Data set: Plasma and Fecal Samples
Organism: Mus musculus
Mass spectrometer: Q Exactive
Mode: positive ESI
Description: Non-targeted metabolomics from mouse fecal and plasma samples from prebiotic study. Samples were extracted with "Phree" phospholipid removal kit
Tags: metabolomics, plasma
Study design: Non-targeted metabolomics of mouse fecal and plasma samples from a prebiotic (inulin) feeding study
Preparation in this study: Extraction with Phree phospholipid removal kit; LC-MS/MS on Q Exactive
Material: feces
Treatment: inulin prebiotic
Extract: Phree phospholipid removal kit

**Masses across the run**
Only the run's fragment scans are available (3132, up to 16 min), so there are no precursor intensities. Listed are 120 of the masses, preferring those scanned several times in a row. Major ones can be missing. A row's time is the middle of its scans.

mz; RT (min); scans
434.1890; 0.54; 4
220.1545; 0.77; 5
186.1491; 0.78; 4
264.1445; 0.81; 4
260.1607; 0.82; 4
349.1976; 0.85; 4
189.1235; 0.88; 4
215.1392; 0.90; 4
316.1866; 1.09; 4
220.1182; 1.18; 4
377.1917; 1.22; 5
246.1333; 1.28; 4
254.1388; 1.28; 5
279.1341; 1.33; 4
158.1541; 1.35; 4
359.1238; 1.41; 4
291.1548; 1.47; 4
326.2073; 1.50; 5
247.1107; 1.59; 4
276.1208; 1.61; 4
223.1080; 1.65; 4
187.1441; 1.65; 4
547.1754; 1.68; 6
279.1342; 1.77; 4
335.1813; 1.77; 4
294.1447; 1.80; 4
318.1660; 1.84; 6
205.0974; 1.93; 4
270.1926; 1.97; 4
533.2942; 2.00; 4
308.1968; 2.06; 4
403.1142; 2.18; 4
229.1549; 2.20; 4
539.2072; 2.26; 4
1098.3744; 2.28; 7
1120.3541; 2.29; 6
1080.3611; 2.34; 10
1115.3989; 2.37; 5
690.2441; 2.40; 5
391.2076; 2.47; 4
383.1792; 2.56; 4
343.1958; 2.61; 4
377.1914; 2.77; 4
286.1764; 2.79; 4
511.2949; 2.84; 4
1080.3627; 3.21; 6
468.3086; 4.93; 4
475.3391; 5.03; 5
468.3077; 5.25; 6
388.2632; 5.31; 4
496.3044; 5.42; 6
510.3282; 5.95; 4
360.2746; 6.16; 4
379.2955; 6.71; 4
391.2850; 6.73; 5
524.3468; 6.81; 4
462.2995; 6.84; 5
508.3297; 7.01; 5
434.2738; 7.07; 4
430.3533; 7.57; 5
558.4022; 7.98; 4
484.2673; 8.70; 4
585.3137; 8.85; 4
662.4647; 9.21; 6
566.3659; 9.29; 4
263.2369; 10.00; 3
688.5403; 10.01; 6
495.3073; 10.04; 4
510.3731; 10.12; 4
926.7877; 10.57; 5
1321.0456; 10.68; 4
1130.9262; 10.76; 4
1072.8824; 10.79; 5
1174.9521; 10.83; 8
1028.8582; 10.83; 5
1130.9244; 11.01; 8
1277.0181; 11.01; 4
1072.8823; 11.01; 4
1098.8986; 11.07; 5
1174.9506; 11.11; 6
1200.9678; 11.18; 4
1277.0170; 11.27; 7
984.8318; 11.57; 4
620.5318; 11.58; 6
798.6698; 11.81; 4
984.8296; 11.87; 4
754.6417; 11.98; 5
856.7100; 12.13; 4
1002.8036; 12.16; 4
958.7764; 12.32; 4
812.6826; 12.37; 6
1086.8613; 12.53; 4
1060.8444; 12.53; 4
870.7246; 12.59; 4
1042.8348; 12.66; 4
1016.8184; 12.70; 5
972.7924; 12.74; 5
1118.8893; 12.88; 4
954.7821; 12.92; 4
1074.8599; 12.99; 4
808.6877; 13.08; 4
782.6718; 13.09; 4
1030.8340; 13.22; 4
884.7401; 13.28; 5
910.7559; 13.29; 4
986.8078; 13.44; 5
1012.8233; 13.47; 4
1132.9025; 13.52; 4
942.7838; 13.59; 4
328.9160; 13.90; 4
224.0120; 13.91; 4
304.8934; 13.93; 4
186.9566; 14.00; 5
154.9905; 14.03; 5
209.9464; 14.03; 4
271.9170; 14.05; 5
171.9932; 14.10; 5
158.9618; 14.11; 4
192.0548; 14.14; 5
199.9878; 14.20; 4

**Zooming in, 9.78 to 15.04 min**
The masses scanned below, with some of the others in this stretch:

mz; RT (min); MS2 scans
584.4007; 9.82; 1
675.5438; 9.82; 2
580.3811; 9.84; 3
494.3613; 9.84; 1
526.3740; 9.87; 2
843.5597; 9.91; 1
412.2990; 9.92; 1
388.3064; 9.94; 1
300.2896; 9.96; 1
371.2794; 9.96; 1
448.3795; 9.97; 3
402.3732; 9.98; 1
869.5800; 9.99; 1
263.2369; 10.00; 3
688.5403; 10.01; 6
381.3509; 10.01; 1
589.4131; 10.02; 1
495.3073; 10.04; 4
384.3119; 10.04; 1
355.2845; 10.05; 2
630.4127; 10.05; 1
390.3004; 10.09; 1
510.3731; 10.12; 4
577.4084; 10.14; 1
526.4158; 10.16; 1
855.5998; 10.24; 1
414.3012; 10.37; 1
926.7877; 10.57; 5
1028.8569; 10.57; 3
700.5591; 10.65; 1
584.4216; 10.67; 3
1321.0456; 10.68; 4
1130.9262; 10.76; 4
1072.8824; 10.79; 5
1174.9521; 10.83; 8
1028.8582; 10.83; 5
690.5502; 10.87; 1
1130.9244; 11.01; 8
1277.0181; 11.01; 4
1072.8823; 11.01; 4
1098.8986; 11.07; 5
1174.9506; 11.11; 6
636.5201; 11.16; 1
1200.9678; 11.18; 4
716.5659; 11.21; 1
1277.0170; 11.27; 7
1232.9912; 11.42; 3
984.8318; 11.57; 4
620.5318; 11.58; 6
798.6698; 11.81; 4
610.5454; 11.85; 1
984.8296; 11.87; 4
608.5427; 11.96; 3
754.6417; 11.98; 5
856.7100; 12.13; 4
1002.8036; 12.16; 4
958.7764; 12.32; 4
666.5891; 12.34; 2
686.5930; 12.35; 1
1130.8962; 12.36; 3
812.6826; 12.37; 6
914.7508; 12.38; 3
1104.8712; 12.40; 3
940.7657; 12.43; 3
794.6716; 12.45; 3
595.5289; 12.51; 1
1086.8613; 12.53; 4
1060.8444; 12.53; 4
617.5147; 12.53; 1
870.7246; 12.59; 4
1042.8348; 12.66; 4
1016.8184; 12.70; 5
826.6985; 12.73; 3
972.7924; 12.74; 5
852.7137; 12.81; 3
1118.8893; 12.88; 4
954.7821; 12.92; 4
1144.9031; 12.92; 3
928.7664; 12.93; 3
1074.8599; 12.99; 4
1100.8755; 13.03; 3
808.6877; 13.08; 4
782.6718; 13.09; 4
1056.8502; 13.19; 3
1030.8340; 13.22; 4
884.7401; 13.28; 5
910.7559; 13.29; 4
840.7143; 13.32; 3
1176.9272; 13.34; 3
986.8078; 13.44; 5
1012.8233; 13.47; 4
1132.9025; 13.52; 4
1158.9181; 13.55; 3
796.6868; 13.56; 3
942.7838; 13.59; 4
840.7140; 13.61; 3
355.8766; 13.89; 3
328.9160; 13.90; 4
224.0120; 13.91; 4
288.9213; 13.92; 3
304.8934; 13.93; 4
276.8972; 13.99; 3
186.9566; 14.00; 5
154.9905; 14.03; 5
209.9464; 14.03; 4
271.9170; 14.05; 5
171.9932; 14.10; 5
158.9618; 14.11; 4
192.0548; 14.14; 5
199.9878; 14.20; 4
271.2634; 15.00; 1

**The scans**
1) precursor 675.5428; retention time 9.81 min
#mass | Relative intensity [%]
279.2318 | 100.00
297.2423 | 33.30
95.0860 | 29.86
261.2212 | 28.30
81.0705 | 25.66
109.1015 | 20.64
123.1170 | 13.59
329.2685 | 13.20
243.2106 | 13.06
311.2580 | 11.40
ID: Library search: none. Ranked ion formulas (unconfirmed): C38H75O9+, score 0.27; C37H76N2O6P+, score 0.23. Low-mass fragments fit 123.1170 C9H15+, 109.1015 C8H13+, 95.0860 C7H11+, 81.0705 C6H9+.

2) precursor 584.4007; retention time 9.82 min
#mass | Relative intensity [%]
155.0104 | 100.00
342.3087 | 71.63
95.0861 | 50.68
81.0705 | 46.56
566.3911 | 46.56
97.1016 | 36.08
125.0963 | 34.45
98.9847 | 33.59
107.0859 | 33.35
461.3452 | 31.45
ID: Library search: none. No formula scored well. Losses from the precursor: H2O to 566.3911. Low-mass fragments fit 125.0963 C8H13O+, 107.0859 C8H11+, 97.1016 C7H13+, 95.0861 C7H11+, 81.0705 C6H9+.

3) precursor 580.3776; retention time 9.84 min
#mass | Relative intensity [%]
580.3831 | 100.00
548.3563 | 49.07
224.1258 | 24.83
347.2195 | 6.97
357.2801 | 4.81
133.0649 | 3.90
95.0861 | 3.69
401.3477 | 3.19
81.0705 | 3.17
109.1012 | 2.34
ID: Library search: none. No formula scored well. Low-mass fragments fit 95.0861 C7H11+, 81.0705 C6H9+.

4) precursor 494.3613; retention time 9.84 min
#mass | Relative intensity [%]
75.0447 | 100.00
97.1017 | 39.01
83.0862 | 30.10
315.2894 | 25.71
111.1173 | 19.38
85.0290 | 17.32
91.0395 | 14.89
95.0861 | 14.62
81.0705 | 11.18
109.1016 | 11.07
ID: Best ion formula, uncertain: C25H53NO6P+. Class: Glycerophospholipids. This scan alone may not settle the call.

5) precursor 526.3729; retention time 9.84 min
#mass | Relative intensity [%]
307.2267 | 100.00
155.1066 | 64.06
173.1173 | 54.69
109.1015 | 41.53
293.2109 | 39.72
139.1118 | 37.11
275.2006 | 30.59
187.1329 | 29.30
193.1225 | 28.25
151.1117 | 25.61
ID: Best ion formula, uncertain: C29H52NO7+. This scan alone may not settle the call.

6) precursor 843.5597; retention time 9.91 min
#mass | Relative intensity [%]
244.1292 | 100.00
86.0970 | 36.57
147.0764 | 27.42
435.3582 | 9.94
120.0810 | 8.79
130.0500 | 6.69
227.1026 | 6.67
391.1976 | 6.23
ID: Fragments: 435.3582 C26H47N2O3+, 244.1292 C10H18N3O4+, 147.0764 C5H11N2O3+, 86.0970 C5H12N+. Best ion formula, uncertain: C45H75N6O9+. Class: Polypeptides.

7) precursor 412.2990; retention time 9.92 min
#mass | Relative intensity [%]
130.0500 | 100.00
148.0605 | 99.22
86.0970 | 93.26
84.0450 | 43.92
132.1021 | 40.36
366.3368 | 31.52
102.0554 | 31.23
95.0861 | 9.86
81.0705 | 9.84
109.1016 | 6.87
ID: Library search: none. No formula scored well. Low-mass fragments fit 132.1021 C6H14NO2+, 130.0500 C5H8NO3+, 102.0554 C4H8NO2+, 86.0970 C5H12N+, 84.0450 C4H6NO+. Commonly read as 86.0970 (leucine or isoleucine immonium), 84.0450 (glutamate or glutamine fragment), though other structures fit.

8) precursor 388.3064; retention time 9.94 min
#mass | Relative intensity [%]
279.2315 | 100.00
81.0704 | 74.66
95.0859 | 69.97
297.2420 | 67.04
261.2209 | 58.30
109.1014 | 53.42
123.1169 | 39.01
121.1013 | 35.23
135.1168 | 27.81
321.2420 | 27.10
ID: Fragment formulas: 279.2315 C18H31O2+, 261.2209 C18H29O+, 123.1169 C9H15+, 109.1014 C8H13+, 95.0859 C7H11+, 81.0704 C6H9+. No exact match. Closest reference: MG 18:2 ([M+NH4]+ 372.3108), shifted by +15.9949 (+O). So [M+NH4]+ of C21H38O5. The scaffold is a hypothesis.

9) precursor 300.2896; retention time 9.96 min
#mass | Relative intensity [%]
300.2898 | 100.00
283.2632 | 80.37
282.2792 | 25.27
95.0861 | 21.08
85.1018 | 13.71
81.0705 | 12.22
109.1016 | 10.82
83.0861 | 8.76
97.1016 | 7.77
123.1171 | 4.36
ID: [M+H]+ of C18H37NO2; probably Palmitoylethanolamide, CCCCCCCCCCCCCCCC(=O)NCCO or a near isomer. Class: Organonitrogen compounds.

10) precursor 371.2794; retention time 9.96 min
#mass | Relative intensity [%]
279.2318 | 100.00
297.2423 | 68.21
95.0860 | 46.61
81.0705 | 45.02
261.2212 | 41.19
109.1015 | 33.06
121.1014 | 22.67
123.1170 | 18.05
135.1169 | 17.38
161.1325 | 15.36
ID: Appears at about the same time as scan 8, and the two masses fit one molecule, C21H38O5, as [M+NH4]+ there and [M+H]+ here. Tentatively the lipid MG 18:2;O (C21H38O5, [M+H]+).

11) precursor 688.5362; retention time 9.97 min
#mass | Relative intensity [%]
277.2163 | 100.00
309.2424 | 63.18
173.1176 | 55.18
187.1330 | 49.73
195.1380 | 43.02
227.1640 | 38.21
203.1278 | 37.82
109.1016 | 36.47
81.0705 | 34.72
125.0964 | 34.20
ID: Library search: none. Ranked ion formulas (unconfirmed): C38H74NO9+, score 0.80. Top candidate: [M+H]+ of C38H73NO9. If C38H74NO9+: peaks explained: 309.2424 C19H33O3+, 277.2163 C18H29O2+, 227.1640 C13H23O3+, 195.1380 C12H19O2+, 187.1330 C10H19O3+, 173.1176 C9H17O3+.

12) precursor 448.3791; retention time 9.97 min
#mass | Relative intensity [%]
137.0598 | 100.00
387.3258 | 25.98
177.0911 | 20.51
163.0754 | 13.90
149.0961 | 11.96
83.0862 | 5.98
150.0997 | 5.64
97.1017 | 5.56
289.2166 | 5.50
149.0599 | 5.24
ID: Formula only (level 4): C28H49NO3, [M+H]+.

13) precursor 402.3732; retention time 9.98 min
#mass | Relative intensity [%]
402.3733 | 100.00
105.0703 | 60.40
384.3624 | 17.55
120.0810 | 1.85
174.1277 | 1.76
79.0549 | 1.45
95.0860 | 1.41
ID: Assigned ions: 384.3624 C27H46N+, 105.0703 C8H9+. Ion C27H48NO+, likely [M+H]+ of C27H47NO; structure open. Class: Benzene and substituted derivatives.

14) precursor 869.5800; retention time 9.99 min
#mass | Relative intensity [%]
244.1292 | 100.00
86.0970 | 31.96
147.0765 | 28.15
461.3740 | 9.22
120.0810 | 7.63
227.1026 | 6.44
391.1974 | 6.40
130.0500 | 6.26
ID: Fragments: 461.3740 C28H49N2O3+, 244.1292 C10H18N3O4+, 227.1026 C10H15N2O4+, 147.0765 C5H11N2O3+, 120.0810 C8H10N+, 86.0970 C5H12N+. Ion C47H77N6O9+, likely [M+H]+ of C47H76N6O9; structure open.

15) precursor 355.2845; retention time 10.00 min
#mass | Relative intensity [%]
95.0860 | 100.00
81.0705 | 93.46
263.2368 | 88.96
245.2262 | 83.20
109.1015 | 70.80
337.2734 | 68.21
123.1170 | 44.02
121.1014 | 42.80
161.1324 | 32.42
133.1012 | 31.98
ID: Ion C21H39O4+, likely [M+H]+ of C21H38O4; structure open.

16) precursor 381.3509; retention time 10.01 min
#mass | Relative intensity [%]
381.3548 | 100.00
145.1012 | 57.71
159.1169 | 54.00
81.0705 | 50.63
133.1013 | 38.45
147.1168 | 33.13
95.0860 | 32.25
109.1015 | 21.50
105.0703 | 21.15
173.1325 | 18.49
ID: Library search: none. Ranked ion formulas (unconfirmed): C28H45+, score 0.86. Low-mass fragments fit 159.1169 C12H15+, 147.1168 C11H15+, 145.1012 C11H13+, 133.1013 C10H13+, 81.0705 C6H9+.

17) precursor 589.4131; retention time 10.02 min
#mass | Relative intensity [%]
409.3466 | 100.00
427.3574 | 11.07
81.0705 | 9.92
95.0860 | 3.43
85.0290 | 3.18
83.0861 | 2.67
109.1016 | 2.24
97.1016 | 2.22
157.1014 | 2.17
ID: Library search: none. Ranked ion formulas (unconfirmed): C32H61O7S+, score 0.81. Top candidate: [M+H]+ of C32H60O7S. Low-mass fragments fit 81.0705 C6H9+.

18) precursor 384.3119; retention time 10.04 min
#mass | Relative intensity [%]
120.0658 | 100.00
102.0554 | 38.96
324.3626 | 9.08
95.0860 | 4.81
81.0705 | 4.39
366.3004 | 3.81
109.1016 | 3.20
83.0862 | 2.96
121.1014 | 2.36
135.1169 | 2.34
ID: The precursor loses H2O (water) to 366.3004. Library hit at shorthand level: FA 18:1 amide of threonine | C22H41NO4 | [M+H]+.

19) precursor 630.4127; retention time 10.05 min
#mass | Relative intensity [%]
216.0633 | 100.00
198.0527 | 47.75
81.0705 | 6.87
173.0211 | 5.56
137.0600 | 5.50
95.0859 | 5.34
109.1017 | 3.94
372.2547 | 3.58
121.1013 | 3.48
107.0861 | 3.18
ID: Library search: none. Ranked ion formulas (unconfirmed): C33H61NO8P+, score 0.56. Top candidate: [M+H]+ of C33H60NO8P. Low-mass fragments fit 95.0859 C7H11+, 81.0705 C6H9+.

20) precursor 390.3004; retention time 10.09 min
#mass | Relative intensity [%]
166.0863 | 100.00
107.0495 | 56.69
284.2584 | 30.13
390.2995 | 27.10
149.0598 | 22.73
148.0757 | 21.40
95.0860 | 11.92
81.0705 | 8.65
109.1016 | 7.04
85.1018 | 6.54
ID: Ion C24H40NO3+, likely [M+H]+ of C24H39NO3; structure open.

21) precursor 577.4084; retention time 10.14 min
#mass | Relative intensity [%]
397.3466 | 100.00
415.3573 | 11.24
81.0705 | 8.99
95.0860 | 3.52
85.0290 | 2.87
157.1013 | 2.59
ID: Ion C34H57O7+, likely [M+H]+ of C34H56O7; structure open. Class: Steroids and steroid derivatives.
Structure candidates for C34H56O7 [M+H]+, most likely first: CC(C)C(C)CCC(C)C1CCC2C3C(=O)C=C4CC(OC5OC(CO)C(O)C(O)C5O)CCC4(C)C3CCC12C (in silico), p=0.11 | CC(C)C(C)CCC(C)C1CCC2C3CC=C4CC(OC5OC(CO)C(O)C(O)C5O)CCC4(C)C3C(=O)CC12C, p=0.04 | other, p=0.85

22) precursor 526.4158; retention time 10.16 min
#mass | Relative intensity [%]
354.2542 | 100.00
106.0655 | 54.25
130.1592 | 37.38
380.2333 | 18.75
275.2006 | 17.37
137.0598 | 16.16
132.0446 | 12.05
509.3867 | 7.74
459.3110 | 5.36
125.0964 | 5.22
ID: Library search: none. No formula scored well. Low-mass fragments fit 130.1592 C8H20N+, 125.0964 C8H13O+, 106.0655 C7H8N+.

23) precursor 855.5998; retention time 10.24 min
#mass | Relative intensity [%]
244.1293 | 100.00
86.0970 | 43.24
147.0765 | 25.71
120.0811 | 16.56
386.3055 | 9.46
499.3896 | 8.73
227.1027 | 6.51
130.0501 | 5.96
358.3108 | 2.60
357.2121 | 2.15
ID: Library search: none. No formula scored well. Low-mass fragments fit 147.0765 C5H11N2O3+, 130.0501 C5H8NO3+, 120.0811 C8H10N+, 86.0970 C5H12N+. Commonly read as 120.0811 (phenylalanine immonium), 86.0970 (leucine or isoleucine immonium), though other structures fit.

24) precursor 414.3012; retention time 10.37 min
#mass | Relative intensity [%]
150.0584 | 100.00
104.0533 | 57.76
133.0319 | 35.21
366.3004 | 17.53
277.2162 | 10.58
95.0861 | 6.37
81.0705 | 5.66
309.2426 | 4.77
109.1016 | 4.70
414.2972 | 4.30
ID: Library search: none. No formula scored well. Low-mass fragments fit 95.0861 C7H11+, 81.0705 C6H9+.

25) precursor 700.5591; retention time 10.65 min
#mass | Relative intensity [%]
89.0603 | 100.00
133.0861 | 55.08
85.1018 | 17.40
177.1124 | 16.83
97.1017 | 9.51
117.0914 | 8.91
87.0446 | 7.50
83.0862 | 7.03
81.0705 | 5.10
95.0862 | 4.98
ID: Ion C36H78NO11+, likely [M+NH4]+ of C36H74O11; structure open. Class: Organooxygen compounds.
Structure candidates for C36H74O11 [M+NH4]+, most likely first: CCCCCCCCCCCCCCCCOCCOCCOCCOCCOCCOCCOCCOCCOCCOCCO, p=0.50 | other, p=0.50

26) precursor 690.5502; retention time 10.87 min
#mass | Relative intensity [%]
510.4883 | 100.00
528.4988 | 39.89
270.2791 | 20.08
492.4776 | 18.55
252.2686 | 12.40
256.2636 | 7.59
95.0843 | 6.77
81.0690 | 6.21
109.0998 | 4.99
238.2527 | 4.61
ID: Ion C38H76NO9+, likely [M+H]+ of C38H75NO9; structure open. Class: Sphingolipids.

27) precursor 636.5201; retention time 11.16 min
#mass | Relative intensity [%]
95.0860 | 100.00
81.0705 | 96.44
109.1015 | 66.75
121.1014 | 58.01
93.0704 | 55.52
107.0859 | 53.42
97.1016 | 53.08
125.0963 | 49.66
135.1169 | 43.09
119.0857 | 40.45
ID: Best formula C38H66O6 as [M+NH4]+; not identified further.

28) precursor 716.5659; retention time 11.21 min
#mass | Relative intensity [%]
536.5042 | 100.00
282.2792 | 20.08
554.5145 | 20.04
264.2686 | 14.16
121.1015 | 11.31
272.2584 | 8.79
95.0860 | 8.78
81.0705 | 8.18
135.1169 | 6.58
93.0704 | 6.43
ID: Assigned ions: 554.5145 C34H68NO4+, 536.5042 C34H66NO3+, 282.2792 C18H36NO+, 264.2686 C18H34N+. Composition C40H78NO9+; not identified further. Class: Sphingolipids.

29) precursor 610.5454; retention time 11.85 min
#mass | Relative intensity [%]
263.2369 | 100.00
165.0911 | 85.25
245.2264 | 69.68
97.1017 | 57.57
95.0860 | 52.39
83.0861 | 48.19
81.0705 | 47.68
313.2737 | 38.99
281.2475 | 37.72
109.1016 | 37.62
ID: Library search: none. No formula scored well. Low-mass fragments fit 109.1016 C8H13+, 97.1017 C7H13+, 95.0860 C7H11+, 83.0861 C6H11+, 81.0705 C6H9+.

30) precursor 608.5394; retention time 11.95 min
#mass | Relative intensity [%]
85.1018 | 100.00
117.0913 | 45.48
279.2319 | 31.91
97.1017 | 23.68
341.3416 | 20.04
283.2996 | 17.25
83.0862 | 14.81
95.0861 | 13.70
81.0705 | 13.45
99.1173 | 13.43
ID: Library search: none. Ranked ion formulas (unconfirmed): C41H70NO2+, score 0.86. If C41H70NO2+: peaks explained: 341.3416 C22H45O2+, 283.2996 C19H39O+, 279.2319 C18H31O2+, 117.0913 C6H13O2+, 97.1017 C7H13+, 85.1018 C6H13+.

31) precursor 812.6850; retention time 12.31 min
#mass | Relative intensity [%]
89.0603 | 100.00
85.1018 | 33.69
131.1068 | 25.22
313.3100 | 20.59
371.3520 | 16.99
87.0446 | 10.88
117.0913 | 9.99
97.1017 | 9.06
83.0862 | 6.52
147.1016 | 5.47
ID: Best ion formula, uncertain: C44H94NO11+.

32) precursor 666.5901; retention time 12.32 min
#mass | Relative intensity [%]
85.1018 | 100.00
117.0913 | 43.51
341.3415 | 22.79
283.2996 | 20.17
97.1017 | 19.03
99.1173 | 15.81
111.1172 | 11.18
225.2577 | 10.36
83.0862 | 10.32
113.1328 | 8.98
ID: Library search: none. No formula scored well. Low-mass fragments fit 117.0913 C6H13O2+, 111.1172 C8H15+, 99.1173 C7H15+, 97.1017 C7H13+, 85.1018 C6H13+.

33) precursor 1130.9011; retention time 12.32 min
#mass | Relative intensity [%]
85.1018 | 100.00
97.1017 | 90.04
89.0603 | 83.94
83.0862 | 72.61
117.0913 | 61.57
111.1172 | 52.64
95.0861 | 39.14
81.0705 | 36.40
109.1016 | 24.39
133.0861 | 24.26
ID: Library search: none. No formula scored well. Low-mass fragments fit 117.0913 C6H13O2+, 97.1017 C7H13+, 89.0603 C4H9O2+, 85.1018 C6H13+, 83.0862 C6H11+. Commonly read as 89.0603 (polyethylene glycol unit), though other structures fit.

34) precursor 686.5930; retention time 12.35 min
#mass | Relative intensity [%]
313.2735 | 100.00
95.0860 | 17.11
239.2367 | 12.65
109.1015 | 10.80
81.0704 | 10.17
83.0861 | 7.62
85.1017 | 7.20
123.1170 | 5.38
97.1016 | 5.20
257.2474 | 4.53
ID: Best ion formula, uncertain: C40H80NO7+.

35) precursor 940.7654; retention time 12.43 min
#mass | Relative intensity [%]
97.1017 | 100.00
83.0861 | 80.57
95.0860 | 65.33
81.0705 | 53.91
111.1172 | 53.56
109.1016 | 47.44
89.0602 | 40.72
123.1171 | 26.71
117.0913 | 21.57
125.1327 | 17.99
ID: Best ion formula, uncertain: C51H106NO13+. This ion alone may not settle the call.

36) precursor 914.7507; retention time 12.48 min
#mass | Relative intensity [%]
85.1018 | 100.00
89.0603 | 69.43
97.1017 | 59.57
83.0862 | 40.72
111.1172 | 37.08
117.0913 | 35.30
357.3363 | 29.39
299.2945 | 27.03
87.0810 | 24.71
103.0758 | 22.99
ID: Ion C49H104NO13+, likely [M+NH4]+ of C49H100O13; structure open.

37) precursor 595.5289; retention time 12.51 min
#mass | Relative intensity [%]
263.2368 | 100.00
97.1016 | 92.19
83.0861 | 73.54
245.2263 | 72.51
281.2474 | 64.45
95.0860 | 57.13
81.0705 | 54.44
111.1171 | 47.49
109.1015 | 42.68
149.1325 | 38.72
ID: Composition C37H71O5+; not identified further. Class: Fatty Acyls.

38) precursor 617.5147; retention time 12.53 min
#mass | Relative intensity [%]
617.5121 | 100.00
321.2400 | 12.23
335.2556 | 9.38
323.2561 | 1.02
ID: Best ion formula, uncertain: C37H70NaO5+.

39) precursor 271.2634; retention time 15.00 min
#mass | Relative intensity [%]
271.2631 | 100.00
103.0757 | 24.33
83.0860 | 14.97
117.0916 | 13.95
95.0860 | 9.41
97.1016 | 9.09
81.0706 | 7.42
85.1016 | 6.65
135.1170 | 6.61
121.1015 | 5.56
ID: Ion C17H35O2+, likely [M+H]+ of C17H34O2; structure open.

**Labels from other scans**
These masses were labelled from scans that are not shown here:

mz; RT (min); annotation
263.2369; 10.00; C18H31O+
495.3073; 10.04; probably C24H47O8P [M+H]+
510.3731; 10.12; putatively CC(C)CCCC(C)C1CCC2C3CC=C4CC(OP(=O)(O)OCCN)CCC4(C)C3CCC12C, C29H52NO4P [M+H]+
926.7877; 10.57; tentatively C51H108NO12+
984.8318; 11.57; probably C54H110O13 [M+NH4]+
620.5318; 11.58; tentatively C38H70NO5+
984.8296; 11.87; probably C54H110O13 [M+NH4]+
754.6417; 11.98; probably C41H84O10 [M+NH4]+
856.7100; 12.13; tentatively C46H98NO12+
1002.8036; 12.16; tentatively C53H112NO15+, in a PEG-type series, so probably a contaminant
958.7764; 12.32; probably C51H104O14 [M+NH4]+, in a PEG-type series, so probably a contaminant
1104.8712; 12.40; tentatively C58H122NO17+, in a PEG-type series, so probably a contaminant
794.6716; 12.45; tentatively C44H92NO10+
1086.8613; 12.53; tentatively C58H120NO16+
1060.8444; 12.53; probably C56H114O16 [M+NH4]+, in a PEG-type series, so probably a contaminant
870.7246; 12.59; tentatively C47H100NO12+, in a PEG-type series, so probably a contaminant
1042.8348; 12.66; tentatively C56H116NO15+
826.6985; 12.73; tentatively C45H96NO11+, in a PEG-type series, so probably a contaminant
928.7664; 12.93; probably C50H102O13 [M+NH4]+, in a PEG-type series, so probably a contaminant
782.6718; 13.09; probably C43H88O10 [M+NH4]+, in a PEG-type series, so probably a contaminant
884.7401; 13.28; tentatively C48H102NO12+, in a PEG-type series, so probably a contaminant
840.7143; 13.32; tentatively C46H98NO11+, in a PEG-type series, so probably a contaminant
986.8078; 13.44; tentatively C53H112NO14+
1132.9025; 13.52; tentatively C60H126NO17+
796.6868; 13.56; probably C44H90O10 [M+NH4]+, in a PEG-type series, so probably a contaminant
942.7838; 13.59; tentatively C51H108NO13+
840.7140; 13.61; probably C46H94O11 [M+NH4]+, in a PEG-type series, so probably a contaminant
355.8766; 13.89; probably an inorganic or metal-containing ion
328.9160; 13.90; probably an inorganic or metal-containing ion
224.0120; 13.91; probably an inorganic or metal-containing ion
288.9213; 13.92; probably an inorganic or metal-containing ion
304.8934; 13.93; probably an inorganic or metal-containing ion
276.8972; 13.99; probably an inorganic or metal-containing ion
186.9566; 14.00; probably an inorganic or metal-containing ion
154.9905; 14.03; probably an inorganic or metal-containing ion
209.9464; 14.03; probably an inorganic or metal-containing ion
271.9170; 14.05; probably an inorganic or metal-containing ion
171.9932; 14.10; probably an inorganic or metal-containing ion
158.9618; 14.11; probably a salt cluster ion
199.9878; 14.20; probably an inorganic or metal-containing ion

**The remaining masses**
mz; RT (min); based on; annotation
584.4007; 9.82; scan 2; no label
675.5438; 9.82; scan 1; no label
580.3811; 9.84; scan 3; no label
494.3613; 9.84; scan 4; tentatively C25H53NO6P+
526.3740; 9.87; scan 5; tentatively C29H52NO7+
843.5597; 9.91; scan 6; tentatively C45H75N6O9+
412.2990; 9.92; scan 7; no label
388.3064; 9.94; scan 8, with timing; probably [M+NH4]+ of the molecule that gives 371.2794 (tentatively MG 18:2;O)
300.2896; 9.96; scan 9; likely Palmitoylethanolamide or an isomer, C18H37NO2 [M+H]+
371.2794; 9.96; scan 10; tentatively MG 18:2;O, C21H38O5 [M+H]+
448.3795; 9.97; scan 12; probably C28H49NO3 [M+H]+
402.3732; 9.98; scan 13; probably C27H47NO [M+H]+
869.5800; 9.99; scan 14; probably C47H76N6O9 [M+H]+
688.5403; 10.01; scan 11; no label
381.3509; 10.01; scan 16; no label
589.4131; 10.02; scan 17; no label
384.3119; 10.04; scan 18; putatively FA 18:1 amide of threonine, C22H41NO4 [M+H]+
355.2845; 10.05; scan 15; probably C21H38O4 [M+H]+
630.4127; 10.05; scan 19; no label
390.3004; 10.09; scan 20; probably C24H39NO3 [M+H]+
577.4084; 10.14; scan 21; probably C34H56O7 [M+H]+
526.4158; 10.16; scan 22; no label
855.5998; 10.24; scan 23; no label
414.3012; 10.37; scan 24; no label
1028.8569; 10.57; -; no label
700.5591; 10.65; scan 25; probably C36H74O11 [M+NH4]+
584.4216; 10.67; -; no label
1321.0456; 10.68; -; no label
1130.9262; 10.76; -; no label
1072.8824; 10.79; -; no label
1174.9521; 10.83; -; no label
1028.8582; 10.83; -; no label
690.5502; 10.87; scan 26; probably C38H75NO9 [M+H]+
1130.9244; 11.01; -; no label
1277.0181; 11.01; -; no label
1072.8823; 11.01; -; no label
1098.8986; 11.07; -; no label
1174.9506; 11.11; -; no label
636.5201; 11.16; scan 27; probably C38H66O6 [M+NH4]+
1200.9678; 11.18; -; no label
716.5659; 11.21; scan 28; C40H78NO9+
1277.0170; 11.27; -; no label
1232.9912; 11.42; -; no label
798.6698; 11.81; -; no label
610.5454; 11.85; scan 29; no label
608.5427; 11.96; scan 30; no label
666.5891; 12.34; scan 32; no label
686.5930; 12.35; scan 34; tentatively C40H80NO7+
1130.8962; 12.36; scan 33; no label
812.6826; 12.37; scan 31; tentatively C44H94NO11+
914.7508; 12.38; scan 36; probably C49H100O13 [M+NH4]+, in a PEG-type series, so probably a contaminant
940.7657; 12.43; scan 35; tentatively C51H106NO13+
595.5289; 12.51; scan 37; C37H71O5+
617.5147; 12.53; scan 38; tentatively C37H70NaO5+
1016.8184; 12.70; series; likely an ethoxylated polymer, in a series 44.026 Da apart in neutral mass
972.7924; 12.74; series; likely an ethoxylated polymer, in a series 44.026 Da apart in neutral mass
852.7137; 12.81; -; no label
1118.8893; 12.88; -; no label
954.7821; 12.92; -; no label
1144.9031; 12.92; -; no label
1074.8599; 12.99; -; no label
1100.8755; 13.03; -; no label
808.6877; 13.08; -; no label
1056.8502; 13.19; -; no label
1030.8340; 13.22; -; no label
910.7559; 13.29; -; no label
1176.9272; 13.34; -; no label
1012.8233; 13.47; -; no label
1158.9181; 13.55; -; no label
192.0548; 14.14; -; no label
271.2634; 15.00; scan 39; probably C17H34O2 [M+H]+

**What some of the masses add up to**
- At 9.96 min, 2 masses probably come from one molecule, tentatively MG 18:2;O (C21H38O5): 371.2794 [M+H]+ and 388.3064 [M+NH4]+.